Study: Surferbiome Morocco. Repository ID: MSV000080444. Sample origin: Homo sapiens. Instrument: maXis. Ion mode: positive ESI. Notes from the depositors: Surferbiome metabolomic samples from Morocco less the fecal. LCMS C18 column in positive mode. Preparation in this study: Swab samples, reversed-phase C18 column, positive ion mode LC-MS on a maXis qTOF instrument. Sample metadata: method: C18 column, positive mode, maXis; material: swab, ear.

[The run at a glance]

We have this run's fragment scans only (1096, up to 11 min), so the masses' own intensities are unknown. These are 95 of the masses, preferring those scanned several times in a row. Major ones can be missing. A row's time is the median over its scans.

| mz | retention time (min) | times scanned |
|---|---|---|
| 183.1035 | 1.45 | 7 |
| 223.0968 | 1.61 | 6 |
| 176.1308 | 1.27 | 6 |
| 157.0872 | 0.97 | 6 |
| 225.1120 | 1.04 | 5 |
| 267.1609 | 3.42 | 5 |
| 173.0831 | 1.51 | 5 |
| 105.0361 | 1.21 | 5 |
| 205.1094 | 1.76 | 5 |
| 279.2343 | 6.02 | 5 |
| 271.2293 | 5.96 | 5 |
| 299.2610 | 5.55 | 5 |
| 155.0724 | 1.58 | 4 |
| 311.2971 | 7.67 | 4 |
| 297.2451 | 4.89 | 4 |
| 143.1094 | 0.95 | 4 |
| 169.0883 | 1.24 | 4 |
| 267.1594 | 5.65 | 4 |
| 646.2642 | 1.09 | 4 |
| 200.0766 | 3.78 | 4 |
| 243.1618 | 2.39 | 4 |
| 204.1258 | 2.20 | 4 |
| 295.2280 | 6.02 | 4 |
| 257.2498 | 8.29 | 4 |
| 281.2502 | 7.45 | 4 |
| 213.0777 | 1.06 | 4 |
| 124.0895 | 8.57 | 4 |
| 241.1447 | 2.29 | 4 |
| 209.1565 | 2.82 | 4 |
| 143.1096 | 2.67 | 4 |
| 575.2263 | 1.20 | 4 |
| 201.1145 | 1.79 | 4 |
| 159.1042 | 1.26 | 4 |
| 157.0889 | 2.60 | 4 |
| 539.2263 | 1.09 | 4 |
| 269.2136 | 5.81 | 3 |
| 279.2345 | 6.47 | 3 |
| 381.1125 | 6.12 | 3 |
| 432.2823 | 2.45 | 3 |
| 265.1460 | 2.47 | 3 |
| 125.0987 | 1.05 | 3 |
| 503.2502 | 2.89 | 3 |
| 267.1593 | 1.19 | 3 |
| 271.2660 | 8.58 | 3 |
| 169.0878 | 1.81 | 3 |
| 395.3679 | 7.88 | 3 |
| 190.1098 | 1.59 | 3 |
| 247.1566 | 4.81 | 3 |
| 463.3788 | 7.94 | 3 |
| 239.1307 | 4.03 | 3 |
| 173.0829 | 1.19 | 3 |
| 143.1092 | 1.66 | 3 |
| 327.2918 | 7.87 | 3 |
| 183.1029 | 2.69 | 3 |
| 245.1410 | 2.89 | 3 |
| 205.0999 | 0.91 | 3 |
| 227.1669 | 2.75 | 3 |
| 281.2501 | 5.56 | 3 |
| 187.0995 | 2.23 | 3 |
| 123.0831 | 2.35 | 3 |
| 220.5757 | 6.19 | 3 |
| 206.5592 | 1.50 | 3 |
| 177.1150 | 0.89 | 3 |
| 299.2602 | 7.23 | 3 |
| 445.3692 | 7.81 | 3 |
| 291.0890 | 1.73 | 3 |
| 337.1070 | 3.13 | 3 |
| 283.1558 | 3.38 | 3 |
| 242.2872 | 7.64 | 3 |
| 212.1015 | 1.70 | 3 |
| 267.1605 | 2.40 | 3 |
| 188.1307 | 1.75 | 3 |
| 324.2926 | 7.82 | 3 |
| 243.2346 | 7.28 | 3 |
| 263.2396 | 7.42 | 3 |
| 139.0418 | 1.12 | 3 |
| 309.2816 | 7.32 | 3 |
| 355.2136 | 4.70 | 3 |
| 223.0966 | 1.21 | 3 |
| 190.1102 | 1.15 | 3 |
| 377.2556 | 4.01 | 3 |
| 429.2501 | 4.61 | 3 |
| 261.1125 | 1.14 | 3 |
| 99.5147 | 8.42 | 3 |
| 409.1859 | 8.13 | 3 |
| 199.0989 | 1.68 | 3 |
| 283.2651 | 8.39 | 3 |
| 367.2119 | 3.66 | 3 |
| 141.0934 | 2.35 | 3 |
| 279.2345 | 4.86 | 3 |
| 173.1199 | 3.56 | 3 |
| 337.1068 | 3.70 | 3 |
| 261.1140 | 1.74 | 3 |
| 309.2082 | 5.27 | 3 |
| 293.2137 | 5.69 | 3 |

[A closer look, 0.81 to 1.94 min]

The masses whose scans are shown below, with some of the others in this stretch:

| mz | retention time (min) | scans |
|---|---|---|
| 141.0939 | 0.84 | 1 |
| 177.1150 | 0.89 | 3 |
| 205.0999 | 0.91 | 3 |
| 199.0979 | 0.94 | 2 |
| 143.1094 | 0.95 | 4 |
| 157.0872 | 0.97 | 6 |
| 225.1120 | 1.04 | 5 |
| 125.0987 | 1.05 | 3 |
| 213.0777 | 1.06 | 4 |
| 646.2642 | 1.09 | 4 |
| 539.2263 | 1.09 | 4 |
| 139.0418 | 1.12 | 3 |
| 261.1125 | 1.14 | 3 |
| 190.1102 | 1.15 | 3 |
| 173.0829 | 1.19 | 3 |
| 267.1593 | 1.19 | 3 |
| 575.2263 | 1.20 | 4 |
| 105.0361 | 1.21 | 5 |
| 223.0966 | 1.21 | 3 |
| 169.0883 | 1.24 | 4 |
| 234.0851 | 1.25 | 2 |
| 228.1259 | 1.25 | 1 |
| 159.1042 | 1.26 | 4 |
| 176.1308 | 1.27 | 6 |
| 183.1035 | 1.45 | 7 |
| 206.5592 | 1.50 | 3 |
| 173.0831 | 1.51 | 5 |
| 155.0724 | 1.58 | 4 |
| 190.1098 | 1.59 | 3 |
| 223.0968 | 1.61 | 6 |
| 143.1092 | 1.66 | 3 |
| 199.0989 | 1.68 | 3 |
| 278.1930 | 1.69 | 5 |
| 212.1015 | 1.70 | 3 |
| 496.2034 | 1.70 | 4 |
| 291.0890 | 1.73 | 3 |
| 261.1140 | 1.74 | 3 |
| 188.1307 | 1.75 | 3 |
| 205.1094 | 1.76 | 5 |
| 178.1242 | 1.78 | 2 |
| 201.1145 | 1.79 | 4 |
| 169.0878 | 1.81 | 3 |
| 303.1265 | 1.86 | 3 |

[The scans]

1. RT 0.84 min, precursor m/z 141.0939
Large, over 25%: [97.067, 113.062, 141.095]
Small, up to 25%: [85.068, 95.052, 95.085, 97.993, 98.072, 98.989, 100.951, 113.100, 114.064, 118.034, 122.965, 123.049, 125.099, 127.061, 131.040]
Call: Neutral losses: CO to 113.100, C2H4 to 113.062, C2H6O to 95.052. Small ions: 125.099 C8H13O+, 97.067 C6H9O+, 95.052 C6H7O+.

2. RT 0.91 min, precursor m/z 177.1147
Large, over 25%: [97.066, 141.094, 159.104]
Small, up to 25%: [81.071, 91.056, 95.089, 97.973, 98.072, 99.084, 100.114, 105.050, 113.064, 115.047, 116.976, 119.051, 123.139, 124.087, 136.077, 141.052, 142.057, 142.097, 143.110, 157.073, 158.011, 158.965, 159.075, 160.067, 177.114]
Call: Composition C8H17O4+; not identified further. This scan alone may not settle the call.

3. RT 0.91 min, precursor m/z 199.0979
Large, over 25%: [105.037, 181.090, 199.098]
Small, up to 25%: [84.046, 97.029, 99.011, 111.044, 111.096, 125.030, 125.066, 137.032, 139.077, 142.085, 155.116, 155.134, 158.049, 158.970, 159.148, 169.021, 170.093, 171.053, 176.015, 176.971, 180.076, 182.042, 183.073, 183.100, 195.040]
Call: Best ion formula, uncertain: C10H15O4+. Much of the strong signal is not assigned to this ion.

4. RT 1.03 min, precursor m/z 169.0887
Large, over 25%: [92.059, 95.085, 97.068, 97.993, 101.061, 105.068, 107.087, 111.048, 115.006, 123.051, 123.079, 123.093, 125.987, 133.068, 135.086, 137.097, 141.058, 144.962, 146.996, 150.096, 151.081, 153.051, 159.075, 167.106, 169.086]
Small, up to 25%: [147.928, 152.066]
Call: Best ion formula, uncertain: C9H13O3+. This scan alone may not settle the call. Much of the strong signal is not assigned to this ion.

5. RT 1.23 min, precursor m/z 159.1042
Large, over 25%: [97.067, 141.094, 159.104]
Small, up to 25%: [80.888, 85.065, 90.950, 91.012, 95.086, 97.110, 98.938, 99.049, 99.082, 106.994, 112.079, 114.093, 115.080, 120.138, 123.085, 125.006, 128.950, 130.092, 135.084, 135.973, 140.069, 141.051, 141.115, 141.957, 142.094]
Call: Composition C8H15O3+; not identified further. This scan alone may not settle the call.
Peak formulas, by exact mass: 159.104 = C8H15O3+ precursor; 141.094 = C8H13O2+ (H2O lost); 99.082 = C6H11O+ (C2H4O2 lost); 97.067 = C6H9O+ (C2H6O2 lost); 95.086 = C7H11+ (CH2O2 + H2O lost); 85.065 = C5H9O+ (C3H6O2 lost)

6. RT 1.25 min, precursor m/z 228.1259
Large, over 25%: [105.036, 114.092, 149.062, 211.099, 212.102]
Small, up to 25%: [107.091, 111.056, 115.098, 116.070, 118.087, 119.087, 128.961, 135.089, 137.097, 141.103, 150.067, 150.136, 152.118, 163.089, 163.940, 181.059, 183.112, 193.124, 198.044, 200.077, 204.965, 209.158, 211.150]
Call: Composition C11H18NO4+; not identified further. This scan alone may not settle the call.

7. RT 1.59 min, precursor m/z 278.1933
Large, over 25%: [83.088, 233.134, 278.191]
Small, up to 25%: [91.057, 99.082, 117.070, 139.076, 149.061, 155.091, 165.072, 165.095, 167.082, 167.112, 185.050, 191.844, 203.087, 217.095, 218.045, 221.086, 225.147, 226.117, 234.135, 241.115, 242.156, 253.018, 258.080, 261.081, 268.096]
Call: Best ion formula, uncertain: C20H24N+. This scan alone may not settle the call. Much of the strong signal is not assigned to this ion.

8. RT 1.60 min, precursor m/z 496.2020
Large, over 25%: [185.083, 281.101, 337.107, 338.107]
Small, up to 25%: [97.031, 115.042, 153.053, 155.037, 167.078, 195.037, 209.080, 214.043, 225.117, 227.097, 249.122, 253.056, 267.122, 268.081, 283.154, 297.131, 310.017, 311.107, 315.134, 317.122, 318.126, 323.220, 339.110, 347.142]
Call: Best ion formula, uncertain: C20H34NO13+. This scan alone may not settle the call.
Peak formulas, by exact mass: 283.154 = C15H23O5+; 253.056 = C8H13O9+; 185.083 = C9H13O4+; 155.037 = C7H7O4+; 97.031 = C5H5O2+

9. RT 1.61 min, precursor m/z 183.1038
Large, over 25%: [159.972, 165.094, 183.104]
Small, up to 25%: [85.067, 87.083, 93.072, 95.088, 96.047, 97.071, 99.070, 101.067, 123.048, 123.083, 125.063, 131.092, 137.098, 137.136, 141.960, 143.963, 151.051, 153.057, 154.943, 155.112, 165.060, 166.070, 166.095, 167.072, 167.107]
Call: Best ion formula, uncertain: C10H15O3+.

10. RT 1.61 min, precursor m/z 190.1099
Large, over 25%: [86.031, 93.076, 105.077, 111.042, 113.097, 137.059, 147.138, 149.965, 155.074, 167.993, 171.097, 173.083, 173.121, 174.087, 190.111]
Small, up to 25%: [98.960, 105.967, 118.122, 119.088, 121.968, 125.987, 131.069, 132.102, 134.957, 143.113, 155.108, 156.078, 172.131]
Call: Best ion formula, uncertain: C8H16NO4+. This scan alone may not settle the call. Much of the strong signal is not assigned to this ion.

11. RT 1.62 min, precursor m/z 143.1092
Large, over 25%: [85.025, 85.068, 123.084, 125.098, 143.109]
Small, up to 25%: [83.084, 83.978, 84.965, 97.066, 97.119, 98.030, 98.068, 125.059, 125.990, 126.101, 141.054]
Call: Composition C8H15O2+; not identified further. This scan alone may not settle the call. Much of the strong signal is not assigned to this ion.

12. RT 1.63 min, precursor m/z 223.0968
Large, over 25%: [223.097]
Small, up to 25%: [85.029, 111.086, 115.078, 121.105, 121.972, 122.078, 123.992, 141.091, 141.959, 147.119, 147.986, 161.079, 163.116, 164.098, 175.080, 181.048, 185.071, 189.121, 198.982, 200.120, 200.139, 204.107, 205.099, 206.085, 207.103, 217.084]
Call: Best ion formula, uncertain: C12H15O4+. This scan alone may not settle the call.

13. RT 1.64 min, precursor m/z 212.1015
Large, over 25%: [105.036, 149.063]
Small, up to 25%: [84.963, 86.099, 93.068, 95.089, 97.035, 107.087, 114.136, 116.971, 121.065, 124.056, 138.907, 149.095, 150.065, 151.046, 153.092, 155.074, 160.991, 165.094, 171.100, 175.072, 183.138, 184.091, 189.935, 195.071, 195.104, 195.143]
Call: Small ions: 86.099 C5H12N+.

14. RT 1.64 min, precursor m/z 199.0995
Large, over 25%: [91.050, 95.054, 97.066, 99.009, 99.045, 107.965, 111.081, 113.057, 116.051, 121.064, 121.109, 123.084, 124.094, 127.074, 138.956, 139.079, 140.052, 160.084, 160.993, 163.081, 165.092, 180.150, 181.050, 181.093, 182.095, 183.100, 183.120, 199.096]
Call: Composition C10H15O4+; not identified further. This scan alone may not settle the call. Much of the strong signal is not assigned to this ion.

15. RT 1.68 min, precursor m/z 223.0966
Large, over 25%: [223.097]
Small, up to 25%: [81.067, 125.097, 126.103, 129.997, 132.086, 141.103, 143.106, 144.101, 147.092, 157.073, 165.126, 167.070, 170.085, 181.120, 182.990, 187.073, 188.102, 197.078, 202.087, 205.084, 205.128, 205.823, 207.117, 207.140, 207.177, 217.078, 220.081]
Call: Best ion formula, uncertain: C12H15O4+. This scan alone may not settle the call.

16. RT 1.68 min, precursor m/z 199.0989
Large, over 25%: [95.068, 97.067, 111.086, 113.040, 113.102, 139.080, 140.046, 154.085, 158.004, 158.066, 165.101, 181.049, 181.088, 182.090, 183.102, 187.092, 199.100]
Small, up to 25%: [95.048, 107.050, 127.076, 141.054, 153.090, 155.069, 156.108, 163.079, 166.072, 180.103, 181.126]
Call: Best ion formula, uncertain: C10H15O4+.

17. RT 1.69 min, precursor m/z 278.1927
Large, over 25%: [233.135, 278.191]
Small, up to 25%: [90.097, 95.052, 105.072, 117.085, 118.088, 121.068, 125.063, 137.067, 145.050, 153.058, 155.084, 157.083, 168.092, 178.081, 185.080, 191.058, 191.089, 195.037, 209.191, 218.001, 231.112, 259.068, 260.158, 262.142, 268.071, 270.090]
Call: Best ion formula, uncertain: C20H24N+. Much of the strong signal is not assigned to this ion.

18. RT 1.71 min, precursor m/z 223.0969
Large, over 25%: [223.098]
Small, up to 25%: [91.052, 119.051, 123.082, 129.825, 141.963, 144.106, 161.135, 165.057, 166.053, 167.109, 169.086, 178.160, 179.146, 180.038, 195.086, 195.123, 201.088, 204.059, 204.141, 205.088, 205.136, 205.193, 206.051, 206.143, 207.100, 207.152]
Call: Best ion formula, uncertain: C12H15O4+. This scan alone may not settle the call.

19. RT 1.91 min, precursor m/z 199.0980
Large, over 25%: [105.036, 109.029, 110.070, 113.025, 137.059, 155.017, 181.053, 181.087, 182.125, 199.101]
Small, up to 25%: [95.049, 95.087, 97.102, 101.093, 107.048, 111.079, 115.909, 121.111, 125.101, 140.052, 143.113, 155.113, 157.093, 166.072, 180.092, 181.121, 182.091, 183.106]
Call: Neutral losses: H2O to 181.087. Ranked ion formulas (unconfirmed): C10H15O4+ 0.66. If right, neutral C10H14O4, [M+H]+. Assuming C10H15O4+: peaks explained: 181.087 C10H13O3+, 137.059 C8H9O2+, 113.025 C5H5O3+, 109.029 C6H5O2+, 105.036 C7H5O+, 97.102 C7H13+, 95.087 C7H11+, 95.049 C6H7O+.

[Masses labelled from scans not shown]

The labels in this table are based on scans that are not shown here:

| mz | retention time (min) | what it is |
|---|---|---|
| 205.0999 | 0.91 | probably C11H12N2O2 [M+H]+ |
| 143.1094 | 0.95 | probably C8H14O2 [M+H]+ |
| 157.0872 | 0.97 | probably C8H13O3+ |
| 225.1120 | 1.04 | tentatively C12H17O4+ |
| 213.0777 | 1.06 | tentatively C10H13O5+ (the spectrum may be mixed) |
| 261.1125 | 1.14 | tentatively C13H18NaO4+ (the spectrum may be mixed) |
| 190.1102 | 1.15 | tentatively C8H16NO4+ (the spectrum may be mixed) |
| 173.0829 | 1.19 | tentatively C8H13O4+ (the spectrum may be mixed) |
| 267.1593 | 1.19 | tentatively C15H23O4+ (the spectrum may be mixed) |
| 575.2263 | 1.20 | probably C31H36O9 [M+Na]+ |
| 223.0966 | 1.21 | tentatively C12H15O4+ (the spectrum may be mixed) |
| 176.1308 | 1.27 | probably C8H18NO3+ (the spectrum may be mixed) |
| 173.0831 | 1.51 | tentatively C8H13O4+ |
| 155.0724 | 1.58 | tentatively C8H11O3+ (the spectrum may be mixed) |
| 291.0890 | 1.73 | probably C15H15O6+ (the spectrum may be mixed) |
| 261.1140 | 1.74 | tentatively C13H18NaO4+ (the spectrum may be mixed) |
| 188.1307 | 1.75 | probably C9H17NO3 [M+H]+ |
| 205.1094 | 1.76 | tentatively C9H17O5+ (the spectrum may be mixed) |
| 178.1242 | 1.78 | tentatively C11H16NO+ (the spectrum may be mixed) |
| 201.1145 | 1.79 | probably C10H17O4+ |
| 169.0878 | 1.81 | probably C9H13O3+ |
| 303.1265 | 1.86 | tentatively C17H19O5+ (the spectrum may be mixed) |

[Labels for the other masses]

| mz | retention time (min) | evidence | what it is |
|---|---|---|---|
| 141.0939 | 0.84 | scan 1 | unknown |
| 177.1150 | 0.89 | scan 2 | probably C8H17O4+ |
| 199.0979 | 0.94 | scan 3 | tentatively C10H15O4+ (the spectrum may be mixed) |
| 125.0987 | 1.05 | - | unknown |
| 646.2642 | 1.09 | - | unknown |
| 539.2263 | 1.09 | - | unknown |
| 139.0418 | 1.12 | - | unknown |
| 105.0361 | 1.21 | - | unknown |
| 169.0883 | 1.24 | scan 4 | tentatively C9H13O3+ (the spectrum may be mixed) |
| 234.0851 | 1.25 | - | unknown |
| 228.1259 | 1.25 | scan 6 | probably C11H18NO4+ |
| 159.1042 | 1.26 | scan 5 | probably C8H15O3+ |
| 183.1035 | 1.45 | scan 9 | tentatively C10H15O3+ |
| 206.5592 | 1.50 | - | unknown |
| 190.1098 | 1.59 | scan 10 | tentatively C8H16NO4+ (the spectrum may be mixed) |
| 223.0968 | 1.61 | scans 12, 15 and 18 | tentatively C12H15O4+ |
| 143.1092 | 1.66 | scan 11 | probably C8H15O2+ (the spectrum may be mixed) |
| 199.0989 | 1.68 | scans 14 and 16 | probably C10H15O4+ (the spectrum may be mixed) |
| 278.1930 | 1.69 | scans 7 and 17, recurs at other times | tentatively C20H24N+ (the spectrum may be mixed) (perhaps background, or a peak's tail) |
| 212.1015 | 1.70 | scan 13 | unknown |
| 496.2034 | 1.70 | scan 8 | tentatively C20H34NO13+ |